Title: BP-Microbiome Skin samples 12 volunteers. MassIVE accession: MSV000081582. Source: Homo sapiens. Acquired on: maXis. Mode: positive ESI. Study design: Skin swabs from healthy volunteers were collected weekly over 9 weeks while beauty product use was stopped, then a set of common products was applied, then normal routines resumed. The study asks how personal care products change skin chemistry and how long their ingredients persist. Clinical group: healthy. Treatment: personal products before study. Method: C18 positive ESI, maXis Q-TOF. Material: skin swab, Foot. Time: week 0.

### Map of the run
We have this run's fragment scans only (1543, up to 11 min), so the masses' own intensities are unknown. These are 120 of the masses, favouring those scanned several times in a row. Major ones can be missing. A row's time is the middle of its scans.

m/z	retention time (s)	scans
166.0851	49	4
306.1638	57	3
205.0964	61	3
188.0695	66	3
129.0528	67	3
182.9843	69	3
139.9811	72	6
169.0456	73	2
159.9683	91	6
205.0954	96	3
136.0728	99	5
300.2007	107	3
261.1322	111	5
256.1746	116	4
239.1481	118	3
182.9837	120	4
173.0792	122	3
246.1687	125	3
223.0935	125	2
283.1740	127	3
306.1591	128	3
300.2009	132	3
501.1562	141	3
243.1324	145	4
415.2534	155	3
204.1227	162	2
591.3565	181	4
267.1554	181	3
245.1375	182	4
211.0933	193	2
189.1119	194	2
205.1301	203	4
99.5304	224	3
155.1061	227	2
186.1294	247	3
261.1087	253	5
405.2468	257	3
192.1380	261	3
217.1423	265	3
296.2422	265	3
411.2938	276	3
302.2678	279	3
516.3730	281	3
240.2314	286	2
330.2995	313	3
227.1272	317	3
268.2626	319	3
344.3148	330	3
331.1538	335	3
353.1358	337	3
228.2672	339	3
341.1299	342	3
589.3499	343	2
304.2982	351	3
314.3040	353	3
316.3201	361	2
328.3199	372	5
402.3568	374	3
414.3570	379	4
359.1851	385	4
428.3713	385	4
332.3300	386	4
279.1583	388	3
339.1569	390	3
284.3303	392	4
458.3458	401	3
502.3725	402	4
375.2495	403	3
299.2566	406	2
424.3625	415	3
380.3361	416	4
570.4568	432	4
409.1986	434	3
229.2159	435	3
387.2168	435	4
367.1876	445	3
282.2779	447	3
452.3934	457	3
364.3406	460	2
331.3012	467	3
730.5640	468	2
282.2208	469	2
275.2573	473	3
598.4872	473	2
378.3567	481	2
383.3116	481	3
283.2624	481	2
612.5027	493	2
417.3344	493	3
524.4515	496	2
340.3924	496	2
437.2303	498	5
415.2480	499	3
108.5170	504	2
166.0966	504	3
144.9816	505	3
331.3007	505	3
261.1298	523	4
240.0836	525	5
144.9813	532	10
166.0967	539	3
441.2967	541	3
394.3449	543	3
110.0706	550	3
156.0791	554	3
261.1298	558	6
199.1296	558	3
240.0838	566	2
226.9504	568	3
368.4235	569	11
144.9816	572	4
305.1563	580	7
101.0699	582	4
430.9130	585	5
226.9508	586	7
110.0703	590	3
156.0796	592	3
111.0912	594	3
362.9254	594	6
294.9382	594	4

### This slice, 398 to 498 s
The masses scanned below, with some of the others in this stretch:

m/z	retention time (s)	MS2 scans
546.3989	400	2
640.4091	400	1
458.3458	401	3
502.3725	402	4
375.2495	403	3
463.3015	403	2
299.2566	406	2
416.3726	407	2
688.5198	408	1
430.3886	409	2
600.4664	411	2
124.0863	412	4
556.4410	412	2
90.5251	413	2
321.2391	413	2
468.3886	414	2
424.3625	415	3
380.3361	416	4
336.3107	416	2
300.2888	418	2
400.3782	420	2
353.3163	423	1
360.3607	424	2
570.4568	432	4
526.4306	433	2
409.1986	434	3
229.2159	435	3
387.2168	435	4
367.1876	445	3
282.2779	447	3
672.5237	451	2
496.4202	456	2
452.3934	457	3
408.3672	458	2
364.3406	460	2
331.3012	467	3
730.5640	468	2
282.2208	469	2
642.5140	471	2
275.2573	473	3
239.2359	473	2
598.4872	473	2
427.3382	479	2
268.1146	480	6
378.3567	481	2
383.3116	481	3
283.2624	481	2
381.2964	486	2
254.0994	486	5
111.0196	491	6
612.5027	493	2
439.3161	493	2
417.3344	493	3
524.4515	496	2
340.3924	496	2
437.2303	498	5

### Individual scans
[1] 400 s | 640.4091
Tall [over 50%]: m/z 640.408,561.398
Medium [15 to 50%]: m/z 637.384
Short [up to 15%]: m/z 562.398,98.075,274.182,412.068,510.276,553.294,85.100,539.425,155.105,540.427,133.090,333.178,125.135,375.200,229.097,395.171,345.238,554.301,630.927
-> Small ions: 85.100 C6H13+. No confident formula. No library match.

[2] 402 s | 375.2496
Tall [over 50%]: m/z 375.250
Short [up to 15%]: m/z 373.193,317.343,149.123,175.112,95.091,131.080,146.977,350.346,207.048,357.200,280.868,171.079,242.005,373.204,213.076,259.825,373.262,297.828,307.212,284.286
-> Ion formula probably C21H36NaO4+. Another ion of the same compound would help confirm this.

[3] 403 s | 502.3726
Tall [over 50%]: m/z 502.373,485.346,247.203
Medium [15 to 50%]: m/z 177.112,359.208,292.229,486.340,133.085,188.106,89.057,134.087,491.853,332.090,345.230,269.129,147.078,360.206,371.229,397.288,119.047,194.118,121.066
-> Ion formula probably C27H52NO7+. This scan alone may not settle the call.

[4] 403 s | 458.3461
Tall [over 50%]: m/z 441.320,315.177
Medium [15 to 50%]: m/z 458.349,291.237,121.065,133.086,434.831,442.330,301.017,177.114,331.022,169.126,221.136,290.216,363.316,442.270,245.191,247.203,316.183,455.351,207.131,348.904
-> Ion formula probably C25H48NO6+. This scan alone may not settle the call. Much of the strong signal is not assigned to this ion.

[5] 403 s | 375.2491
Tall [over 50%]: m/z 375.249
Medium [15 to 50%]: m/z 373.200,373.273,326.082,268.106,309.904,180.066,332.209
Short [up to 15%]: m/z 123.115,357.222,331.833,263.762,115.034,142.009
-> Ion formula probably C21H36NaO4+. Another ion of the same compound would help confirm this. Much of the strong signal is not assigned to this ion.

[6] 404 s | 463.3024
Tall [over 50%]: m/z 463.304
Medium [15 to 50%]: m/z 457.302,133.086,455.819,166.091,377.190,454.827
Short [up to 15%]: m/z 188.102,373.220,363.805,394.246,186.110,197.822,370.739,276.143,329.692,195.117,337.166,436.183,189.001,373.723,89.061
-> Ion formula probably C25H44NaO6+. Another ion of the same compound would help confirm this. Much of the strong signal is not assigned to this ion.

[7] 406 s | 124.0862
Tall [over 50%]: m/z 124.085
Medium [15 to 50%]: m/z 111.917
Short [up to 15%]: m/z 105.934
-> Ion formula probably C6H10N3+. This scan alone may not settle the call.

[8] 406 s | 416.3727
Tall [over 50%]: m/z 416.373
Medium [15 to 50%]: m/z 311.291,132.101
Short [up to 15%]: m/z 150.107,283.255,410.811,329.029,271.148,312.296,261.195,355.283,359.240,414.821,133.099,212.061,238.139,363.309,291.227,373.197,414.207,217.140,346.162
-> Ion formula probably C24H50NO4+.

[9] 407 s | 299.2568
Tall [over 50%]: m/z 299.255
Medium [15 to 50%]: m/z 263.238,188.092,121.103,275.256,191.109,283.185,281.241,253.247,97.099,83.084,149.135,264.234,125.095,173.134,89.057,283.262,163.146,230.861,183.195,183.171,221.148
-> Ion formula probably C18H35O3+. Much of the strong signal is not assigned to this ion.

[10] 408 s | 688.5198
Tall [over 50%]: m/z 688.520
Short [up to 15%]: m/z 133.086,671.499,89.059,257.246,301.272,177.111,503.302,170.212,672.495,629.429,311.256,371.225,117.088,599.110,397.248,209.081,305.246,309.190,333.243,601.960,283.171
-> The ion is C34H74NO12+. Likely class: Organooxygen compounds.
Peak formulas, by exact mass: 688.520 precursor; 672.495 C33H70NO12+; 671.499 C34H71O12+; 503.302 C22H47O12+; 371.225 C16H35O9+; 333.243 C21H33O3+; 311.256 C19H35O3+; 309.190 C14H29O7+; 305.246 C20H33O2+; 301.272 C18H37O3+; 283.171 C19H23O2+; 257.246 C16H33O2+; 209.081 C11H13O4+; 177.111 C8H17O4+; 133.086 C6H13O3+; 89.059 C4H9O2+

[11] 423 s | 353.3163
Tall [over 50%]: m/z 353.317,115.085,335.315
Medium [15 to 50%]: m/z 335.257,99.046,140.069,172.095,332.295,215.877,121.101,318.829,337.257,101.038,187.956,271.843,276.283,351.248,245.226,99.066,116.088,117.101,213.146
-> Ion formula probably C21H41N2O2+. This scan alone may not settle the call. Much of the strong signal is not assigned to this ion.

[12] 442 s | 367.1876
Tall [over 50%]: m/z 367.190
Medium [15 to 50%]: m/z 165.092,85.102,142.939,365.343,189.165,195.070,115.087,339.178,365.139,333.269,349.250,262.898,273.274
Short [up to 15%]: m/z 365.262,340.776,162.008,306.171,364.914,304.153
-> Small ions: 115.087 C5H11N2O+, 85.102 C6H13+. No confident formula. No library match.

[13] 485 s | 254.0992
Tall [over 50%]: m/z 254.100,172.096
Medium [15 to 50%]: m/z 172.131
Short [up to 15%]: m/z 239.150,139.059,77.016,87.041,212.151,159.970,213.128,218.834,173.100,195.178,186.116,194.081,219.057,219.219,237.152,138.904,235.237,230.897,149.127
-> The ion is C10H17NNaO5+. This scan alone may not settle the call.

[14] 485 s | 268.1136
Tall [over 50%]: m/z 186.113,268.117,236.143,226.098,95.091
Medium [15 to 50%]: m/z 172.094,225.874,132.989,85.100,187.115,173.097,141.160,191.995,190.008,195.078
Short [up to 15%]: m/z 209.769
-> Ion formula probably C11H19NNaO5+. This scan alone may not settle the call.

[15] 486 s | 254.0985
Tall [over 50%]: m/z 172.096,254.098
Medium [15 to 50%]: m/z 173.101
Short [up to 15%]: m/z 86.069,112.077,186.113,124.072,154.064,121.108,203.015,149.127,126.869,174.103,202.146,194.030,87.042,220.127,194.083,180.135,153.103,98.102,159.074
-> Likely formula C10H17NO5 ([M+Na]+, ion C10H17NNaO5+). Likely class: Carboxylic acids and derivatives. This scan alone may not settle the call.
Possible structures for C10H17NO5 [M+Na]+ (probability): 2-[acetyl(2-acetyloxyethyl)amino]ethyl acetate, CC(=O)OCCN(CCOC(C)=O)C(C)=O, p=34%; (2-acetamido-3-acetyloxybutyl) acetate, CC(=O)NC(COC(C)=O)C(C)OC(C)=O, p=3%; not listed, p=63%
Peak formulas, by exact mass: 254.098 precursor; 186.113 C9H16NO3+; 172.096 C8H14NO3+; 124.072 C5H11NNaO+; 112.077 C6H10NO+

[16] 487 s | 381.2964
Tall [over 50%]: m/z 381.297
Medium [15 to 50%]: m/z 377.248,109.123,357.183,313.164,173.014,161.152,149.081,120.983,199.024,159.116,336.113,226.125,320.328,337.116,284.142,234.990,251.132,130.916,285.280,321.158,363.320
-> Ion formula probably C21H42NaO4+. Another ion of the same compound would help confirm this. Much of the strong signal is not assigned to this ion.

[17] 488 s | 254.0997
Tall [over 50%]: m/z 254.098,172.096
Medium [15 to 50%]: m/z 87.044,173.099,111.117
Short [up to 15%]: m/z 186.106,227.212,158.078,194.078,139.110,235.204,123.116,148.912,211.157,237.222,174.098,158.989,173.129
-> Likely formula C10H17NO5 ([M+Na]+, ion C10H17NNaO5+). Likely class: Carboxylic acids and derivatives. This scan alone may not settle the call.
Possible structures for C10H17NO5 [M+Na]+ (probability): 2-[acetyl(2-acetyloxyethyl)amino]ethyl acetate, CC(=O)OCCN(CCOC(C)=O)C(C)=O, p=34%; (2-acetamido-3-acetyloxybutyl) acetate, CC(=O)NC(COC(C)=O)C(C)OC(C)=O, p=3%; not listed, p=63%
Peak formulas, by exact mass: 254.098 precursor; 194.078 C8H13NNaO3+; 172.096 C8H14NO3+; 158.078 C5H13NNaO3+; 111.117 C8H15+; 87.044 C4H7O2+

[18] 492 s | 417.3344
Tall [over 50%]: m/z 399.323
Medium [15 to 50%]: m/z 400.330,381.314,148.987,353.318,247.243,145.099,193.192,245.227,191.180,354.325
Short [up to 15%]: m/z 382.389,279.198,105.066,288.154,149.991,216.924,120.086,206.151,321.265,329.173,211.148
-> Ion formula probably C27H45O3+. Much of the strong signal is not assigned to this ion.

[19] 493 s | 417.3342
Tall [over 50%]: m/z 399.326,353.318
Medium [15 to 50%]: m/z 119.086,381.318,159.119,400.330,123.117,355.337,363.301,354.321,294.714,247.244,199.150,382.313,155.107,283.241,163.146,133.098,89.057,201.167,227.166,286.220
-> Ion formula probably C27H45O3+.
Peak formulas, by exact mass: 399.326 C27H43O2+; 381.318 C27H41O+; 363.301 C27H39+; 355.337 C26H43+; 353.318 C26H41+; 283.241 C21H31+; 247.244 C18H31+; 155.107 C9H15O2+; 123.117 C9H15+; 119.086 C9H11+

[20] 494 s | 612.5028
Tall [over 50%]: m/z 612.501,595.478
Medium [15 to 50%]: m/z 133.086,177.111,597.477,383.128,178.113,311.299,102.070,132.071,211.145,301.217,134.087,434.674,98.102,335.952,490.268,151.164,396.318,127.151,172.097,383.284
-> Ion formula probably C32H70NO9+.

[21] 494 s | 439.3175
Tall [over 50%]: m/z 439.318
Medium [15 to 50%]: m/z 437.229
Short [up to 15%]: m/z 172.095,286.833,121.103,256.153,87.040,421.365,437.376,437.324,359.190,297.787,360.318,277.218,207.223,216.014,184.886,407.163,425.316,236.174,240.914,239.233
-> The ion is C27H44NaO3+. Another ion of the same compound would help confirm this.

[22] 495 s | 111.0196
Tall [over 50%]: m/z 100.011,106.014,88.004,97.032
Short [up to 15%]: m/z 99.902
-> Ion formula probably C2H8O3P+. This scan alone may not settle the call. Much of the strong signal is not assigned to this ion.

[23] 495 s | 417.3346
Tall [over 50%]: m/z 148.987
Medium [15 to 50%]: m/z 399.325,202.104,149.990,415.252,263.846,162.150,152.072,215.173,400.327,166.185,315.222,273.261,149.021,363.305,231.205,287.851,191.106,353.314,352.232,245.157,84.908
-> The ion is C27H45O3+. This scan alone may not settle the call. Much of the strong signal is not assigned to this ion.

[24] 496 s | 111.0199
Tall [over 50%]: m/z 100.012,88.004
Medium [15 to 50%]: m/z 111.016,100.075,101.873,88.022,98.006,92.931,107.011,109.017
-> Ion formula probably C2H8O3P+. This scan alone may not settle the call.

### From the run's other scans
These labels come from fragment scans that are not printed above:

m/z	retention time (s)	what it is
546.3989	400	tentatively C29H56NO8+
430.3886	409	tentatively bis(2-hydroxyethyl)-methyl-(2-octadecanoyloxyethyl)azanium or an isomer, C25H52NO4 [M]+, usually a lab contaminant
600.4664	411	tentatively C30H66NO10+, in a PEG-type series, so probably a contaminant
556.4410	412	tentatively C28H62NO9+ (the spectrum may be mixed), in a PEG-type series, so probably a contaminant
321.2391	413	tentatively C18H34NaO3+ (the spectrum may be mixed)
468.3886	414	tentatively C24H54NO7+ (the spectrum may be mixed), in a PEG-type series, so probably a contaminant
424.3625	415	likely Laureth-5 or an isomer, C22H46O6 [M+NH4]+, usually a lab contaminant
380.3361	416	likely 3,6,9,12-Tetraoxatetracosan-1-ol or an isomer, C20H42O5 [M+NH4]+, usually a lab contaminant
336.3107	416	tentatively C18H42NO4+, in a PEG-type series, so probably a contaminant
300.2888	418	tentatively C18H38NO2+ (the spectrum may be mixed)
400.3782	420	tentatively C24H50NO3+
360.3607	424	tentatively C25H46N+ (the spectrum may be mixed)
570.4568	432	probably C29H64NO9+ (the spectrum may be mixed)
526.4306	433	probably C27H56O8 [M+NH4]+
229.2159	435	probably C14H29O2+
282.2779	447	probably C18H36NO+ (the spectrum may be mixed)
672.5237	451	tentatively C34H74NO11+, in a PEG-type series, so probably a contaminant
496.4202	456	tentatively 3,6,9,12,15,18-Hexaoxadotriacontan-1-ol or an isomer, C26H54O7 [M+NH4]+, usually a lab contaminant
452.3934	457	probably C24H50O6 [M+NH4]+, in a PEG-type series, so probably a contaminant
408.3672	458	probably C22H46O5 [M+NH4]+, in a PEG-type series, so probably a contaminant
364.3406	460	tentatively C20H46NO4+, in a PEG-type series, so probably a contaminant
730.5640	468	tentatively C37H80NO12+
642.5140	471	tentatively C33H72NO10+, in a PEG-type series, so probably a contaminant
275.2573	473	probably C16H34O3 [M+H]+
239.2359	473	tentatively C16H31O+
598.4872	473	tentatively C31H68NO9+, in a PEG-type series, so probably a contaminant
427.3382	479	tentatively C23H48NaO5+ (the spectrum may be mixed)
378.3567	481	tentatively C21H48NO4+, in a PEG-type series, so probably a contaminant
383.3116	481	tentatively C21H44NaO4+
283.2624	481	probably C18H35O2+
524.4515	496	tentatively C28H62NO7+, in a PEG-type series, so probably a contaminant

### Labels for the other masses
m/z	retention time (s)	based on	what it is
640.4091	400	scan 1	unknown
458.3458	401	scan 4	tentatively C25H48NO6+ (the spectrum may be mixed)
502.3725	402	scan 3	tentatively C27H52NO7+
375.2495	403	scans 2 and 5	tentatively C21H36NaO4+
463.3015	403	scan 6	tentatively C25H44NaO6+ (the spectrum may be mixed)
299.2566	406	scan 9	tentatively C18H35O3+ (the spectrum may be mixed)
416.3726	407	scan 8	tentatively C24H50NO4+
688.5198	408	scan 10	C34H74NO12+, in a PEG-type series, so probably a contaminant
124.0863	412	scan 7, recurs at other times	tentatively C6H10N3+ (perhaps background, or a peak's tail)
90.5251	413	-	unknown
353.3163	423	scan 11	tentatively C21H41N2O2+ (the spectrum may be mixed)
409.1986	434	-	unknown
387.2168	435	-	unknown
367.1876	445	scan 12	unknown
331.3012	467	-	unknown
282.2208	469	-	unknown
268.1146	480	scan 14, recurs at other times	tentatively C11H19NNaO5+ (perhaps background, or a peak's tail)
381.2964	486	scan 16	tentatively C21H42NaO4+ (the spectrum may be mixed)
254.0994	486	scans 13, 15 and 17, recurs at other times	probably C10H17NO5 [M+Na]+ (perhaps background, or a peak's tail)
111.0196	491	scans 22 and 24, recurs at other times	tentatively C2H8O3P+ (the spectrum may be mixed) (perhaps background, or a peak's tail)
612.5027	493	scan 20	tentatively C32H70NO9+, in a PEG-type series, so probably a contaminant
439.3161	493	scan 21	probably C27H44NaO3+
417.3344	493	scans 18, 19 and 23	tentatively C27H45O3+ (the spectrum may be mixed)
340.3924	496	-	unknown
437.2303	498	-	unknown